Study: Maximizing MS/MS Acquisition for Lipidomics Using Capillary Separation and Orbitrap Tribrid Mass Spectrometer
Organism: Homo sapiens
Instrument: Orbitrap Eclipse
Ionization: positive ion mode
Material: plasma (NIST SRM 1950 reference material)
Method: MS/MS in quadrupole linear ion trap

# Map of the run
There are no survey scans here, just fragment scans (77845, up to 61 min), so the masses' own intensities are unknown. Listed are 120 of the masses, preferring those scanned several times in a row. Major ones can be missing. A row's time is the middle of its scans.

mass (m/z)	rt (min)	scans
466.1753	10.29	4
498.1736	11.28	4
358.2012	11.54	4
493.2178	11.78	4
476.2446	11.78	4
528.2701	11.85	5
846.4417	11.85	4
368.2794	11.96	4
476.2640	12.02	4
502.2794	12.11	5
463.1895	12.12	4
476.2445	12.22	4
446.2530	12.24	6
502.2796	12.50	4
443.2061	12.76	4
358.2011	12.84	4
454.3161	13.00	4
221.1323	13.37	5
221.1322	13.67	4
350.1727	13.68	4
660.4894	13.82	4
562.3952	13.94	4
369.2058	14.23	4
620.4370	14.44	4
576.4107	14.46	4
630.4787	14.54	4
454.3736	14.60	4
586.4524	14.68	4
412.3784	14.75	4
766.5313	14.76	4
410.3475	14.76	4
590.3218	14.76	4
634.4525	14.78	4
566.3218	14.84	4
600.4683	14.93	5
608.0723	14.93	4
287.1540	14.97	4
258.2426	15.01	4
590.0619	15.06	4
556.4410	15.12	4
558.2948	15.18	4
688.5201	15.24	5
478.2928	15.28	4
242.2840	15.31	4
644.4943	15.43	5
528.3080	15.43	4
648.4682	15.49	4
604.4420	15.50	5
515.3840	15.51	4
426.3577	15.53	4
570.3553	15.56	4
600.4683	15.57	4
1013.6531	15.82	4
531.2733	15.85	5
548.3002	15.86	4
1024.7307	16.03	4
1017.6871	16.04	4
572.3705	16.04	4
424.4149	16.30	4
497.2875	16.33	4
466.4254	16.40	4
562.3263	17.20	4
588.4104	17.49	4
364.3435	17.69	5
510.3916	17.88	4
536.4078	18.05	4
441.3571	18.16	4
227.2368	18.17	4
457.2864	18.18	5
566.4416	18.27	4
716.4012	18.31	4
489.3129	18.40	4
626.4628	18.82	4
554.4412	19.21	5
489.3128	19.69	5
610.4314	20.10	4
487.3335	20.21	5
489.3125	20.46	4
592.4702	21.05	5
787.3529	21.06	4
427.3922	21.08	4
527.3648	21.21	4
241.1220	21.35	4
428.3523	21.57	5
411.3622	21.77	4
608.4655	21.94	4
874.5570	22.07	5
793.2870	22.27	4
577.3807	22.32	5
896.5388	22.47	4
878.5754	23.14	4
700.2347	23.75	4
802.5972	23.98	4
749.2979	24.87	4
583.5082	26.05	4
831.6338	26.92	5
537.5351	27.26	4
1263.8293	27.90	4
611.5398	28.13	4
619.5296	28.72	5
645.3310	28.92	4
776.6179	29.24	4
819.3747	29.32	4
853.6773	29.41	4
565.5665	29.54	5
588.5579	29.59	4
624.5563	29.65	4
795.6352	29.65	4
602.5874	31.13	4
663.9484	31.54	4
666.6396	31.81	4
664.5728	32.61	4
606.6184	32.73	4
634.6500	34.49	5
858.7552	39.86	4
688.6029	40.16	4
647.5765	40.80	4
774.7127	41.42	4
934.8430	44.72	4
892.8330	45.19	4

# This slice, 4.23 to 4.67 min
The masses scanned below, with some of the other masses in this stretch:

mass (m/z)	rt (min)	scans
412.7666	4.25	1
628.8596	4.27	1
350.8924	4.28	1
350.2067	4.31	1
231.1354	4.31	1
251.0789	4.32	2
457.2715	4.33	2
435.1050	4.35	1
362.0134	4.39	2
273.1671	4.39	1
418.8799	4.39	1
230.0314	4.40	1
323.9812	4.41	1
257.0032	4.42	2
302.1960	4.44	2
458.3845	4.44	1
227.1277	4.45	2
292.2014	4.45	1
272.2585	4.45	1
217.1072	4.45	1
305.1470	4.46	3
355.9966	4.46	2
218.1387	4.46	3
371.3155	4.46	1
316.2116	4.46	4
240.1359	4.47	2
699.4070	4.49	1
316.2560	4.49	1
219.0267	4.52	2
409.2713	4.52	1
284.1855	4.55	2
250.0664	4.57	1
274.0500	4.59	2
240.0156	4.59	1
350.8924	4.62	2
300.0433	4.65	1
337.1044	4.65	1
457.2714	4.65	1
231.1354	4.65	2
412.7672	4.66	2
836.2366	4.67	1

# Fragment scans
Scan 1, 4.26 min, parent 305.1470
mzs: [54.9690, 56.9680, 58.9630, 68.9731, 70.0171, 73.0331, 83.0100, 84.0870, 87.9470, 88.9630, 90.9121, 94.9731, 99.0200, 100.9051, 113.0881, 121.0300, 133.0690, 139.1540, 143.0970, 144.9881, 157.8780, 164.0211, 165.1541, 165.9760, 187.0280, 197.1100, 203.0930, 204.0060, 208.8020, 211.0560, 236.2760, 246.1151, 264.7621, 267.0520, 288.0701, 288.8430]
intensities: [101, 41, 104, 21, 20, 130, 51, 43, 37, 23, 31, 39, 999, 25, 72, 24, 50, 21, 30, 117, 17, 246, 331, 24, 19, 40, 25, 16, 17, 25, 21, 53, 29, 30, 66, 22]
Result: Ion formula probably C14H22N2NaO4+.

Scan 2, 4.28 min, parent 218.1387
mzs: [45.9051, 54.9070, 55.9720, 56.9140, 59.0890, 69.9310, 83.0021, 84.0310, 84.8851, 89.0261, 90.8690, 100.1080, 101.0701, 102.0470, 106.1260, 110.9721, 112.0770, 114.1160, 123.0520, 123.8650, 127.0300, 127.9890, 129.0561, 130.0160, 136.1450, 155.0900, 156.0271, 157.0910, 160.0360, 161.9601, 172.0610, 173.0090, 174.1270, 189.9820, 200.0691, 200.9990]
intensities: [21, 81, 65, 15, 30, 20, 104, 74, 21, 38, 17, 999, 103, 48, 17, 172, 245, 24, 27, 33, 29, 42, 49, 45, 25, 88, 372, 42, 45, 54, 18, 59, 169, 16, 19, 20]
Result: Ion formula probably C10H20NO4+. Some main peaks are unassigned, so the spectrum may be mixed.

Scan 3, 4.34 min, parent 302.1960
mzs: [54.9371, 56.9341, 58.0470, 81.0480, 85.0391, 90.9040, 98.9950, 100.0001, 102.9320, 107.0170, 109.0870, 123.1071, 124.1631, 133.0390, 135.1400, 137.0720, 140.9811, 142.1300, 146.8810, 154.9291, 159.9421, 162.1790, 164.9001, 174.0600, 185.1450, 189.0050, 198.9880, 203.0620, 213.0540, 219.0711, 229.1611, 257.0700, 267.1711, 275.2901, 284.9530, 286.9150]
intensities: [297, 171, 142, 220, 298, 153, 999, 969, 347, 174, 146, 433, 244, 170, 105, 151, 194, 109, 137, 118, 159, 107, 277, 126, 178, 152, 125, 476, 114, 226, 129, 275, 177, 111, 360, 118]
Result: No formula scored well. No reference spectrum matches.

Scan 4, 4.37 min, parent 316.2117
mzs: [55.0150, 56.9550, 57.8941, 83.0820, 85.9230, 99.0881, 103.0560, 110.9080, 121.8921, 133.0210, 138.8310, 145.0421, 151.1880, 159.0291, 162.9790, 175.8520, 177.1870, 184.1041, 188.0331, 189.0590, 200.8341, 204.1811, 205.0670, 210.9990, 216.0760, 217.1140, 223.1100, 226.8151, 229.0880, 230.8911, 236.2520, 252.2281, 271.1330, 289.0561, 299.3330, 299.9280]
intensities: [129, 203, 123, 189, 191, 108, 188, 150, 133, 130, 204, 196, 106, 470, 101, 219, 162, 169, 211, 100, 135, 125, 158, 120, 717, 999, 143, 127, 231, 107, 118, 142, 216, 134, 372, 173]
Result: Ion formula C16H30NO5+; adduct and structure open. This scan alone may not settle the call. Some main peaks are unassigned, so the spectrum may be mixed.

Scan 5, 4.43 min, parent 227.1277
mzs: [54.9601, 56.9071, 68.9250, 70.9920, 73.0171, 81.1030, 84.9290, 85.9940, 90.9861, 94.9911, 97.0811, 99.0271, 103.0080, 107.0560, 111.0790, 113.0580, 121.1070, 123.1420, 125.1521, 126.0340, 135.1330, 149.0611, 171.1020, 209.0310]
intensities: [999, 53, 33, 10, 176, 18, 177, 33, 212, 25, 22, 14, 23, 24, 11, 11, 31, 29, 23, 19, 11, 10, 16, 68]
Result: Ion formula C12H19O4+; adduct and structure open. This scan alone may not settle the call. Some main peaks are unassigned, so the spectrum may be mixed.

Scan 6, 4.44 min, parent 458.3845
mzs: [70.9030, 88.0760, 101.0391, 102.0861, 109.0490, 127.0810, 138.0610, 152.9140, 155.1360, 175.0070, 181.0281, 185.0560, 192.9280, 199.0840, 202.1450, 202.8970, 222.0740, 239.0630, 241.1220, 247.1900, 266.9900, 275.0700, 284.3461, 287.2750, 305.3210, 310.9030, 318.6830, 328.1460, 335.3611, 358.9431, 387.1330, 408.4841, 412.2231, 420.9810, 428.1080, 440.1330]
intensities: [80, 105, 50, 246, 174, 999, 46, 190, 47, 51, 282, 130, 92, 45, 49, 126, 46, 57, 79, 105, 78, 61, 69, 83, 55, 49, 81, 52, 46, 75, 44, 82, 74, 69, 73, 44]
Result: No formula scored well. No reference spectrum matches.

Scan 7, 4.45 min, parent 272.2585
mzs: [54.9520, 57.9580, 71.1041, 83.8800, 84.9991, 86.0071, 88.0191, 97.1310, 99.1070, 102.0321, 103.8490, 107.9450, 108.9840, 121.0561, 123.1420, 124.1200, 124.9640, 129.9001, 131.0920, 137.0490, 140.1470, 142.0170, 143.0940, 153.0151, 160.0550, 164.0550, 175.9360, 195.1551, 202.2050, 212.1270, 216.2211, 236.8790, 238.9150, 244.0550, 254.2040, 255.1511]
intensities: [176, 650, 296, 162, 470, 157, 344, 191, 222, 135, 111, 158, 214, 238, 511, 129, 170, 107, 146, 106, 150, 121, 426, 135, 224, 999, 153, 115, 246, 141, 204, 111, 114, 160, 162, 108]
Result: Ion formula probably C16H34NO2+. Some main peaks are unassigned, so the spectrum may be mixed.

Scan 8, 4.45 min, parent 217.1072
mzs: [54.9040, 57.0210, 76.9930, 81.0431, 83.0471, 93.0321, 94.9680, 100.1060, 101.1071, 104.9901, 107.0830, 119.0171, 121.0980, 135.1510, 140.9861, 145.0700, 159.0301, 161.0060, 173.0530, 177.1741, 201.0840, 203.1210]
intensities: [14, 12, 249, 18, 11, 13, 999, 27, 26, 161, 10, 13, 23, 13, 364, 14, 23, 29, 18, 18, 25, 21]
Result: Ion formula probably C10H17O5+. Another ion of the same compound would help confirm this. Some main peaks are unassigned, so the spectrum may be mixed.

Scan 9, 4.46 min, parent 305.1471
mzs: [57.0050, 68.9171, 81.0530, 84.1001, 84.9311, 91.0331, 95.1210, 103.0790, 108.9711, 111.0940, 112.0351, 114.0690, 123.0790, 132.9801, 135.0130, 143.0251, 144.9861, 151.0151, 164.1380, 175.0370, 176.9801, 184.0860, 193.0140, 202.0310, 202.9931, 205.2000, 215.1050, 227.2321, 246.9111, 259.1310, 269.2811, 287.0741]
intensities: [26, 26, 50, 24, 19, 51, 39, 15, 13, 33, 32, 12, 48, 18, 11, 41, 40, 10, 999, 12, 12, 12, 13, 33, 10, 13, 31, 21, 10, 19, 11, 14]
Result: Ion formula probably C14H22N2NaO4+. Another ion of the same compound would help confirm this. Some main peaks are unassigned, so the spectrum may be mixed.

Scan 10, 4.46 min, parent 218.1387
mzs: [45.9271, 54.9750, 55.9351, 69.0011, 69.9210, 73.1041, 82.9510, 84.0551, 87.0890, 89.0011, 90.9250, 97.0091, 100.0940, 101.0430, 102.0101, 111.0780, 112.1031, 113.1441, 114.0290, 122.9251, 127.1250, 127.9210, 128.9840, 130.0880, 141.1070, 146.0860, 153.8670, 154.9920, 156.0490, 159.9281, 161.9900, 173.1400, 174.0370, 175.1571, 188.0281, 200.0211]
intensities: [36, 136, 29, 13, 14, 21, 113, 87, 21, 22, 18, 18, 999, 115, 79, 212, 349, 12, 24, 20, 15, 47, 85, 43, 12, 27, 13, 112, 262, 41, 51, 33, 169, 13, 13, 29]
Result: Ion formula probably C10H20NO4+. Some main peaks are unassigned, so the spectrum may be mixed.

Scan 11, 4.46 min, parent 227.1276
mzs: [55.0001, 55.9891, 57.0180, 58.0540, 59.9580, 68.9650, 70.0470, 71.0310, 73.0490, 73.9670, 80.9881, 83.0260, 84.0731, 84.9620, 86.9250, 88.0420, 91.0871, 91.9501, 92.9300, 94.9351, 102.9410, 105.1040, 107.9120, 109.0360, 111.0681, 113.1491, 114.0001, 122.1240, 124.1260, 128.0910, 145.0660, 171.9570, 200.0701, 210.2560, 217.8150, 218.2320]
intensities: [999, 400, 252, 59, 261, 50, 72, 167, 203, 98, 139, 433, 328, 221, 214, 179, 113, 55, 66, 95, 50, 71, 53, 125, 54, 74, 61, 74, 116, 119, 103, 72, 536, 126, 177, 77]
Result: Ion formula C12H19O4+; adduct and structure open. This scan alone may not settle the call. Some main peaks are unassigned, so the spectrum may be mixed.

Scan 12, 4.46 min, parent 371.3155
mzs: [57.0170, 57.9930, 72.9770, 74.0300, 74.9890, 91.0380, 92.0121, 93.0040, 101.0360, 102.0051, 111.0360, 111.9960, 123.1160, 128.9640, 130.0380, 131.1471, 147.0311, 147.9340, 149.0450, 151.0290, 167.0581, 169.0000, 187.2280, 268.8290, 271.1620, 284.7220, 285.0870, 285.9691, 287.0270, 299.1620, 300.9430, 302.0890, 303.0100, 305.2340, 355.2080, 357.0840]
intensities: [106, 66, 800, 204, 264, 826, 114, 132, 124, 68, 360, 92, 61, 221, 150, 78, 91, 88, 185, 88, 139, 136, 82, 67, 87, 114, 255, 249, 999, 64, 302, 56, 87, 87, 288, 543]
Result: Ion formula probably C22H43O4+. Some main peaks are unassigned, so the spectrum may be mixed.

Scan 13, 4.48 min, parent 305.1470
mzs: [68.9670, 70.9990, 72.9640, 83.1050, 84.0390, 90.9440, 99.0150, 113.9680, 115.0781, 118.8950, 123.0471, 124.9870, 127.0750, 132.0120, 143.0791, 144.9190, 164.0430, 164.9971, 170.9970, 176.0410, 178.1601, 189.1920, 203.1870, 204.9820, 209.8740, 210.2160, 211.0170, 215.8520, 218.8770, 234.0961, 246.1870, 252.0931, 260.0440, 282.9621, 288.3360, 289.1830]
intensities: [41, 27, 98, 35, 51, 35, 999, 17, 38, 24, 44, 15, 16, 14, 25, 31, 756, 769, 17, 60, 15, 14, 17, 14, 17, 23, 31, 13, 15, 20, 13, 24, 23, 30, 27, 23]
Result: Ion formula probably C14H22N2NaO4+. Another ion of the same compound would help confirm this.

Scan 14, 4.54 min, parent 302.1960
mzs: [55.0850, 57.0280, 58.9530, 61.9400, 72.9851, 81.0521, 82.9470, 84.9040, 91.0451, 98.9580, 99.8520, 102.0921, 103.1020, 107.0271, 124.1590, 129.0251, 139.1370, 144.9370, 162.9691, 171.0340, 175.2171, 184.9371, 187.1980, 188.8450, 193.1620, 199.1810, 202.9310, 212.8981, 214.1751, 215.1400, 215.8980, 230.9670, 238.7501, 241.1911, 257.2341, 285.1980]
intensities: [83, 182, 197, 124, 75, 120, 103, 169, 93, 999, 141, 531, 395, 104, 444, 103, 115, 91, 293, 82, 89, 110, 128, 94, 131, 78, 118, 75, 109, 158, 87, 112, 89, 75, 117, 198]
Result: Ion formula probably C15H28NO5+. Some main peaks are unassigned, so the spectrum may be mixed.

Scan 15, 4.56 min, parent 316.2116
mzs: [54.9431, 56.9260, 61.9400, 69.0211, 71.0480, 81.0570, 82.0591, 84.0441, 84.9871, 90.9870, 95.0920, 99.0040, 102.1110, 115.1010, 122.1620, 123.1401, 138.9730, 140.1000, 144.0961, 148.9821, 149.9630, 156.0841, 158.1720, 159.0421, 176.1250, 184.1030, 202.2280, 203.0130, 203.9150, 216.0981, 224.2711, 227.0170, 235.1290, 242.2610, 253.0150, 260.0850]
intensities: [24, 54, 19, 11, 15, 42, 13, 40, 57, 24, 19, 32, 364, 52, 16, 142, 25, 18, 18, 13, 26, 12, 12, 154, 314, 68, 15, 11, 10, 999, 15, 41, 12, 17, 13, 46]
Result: Ion formula probably C16H30NO5+. Confidence 0.66.

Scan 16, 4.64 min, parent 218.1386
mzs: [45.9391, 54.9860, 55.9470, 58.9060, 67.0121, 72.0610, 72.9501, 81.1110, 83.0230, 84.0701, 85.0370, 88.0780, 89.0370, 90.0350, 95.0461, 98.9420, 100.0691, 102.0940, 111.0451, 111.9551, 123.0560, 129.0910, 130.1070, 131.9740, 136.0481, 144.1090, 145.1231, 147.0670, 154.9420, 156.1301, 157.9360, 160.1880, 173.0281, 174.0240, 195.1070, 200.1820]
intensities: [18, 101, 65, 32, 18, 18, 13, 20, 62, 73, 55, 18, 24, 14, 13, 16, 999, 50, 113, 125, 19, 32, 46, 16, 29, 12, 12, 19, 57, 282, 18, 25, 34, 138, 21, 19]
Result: Ion formula probably C10H20NO4+. Some main peaks are unassigned, so the spectrum may be mixed.

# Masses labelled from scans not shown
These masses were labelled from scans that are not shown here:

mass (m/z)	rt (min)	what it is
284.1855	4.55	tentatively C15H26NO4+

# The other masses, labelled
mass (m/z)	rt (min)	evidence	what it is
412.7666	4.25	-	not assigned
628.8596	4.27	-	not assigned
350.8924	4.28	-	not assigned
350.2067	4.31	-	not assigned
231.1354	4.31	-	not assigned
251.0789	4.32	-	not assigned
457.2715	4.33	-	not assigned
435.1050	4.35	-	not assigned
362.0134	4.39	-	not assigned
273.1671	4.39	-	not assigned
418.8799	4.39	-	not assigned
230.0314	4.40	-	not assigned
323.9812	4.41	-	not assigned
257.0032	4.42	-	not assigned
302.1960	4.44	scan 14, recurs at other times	tentatively C15H28NO5+ (the spectrum may be mixed) (perhaps background, or a peak's tail)
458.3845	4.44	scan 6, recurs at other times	not assigned (perhaps background, or a peak's tail)
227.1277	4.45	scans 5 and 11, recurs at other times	probably C12H19O4+ (the spectrum may be mixed) (perhaps background, or a peak's tail)
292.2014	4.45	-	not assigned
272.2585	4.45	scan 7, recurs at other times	tentatively C16H34NO2+ (the spectrum may be mixed) (perhaps background, or a peak's tail)
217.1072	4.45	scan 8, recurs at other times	tentatively C10H17O5+ (the spectrum may be mixed) (perhaps background, or a peak's tail)
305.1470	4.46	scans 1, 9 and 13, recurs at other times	tentatively C14H22N2NaO4+ (perhaps background, or a peak's tail)
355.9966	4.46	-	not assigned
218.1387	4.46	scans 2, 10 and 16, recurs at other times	tentatively C10H20NO4+ (the spectrum may be mixed) (perhaps background, or a peak's tail)
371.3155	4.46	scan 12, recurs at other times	tentatively C22H43O4+ (the spectrum may be mixed) (perhaps background, or a peak's tail)
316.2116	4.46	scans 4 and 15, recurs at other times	probably C16H30NO5+ (the spectrum may be mixed) (perhaps background, or a peak's tail)
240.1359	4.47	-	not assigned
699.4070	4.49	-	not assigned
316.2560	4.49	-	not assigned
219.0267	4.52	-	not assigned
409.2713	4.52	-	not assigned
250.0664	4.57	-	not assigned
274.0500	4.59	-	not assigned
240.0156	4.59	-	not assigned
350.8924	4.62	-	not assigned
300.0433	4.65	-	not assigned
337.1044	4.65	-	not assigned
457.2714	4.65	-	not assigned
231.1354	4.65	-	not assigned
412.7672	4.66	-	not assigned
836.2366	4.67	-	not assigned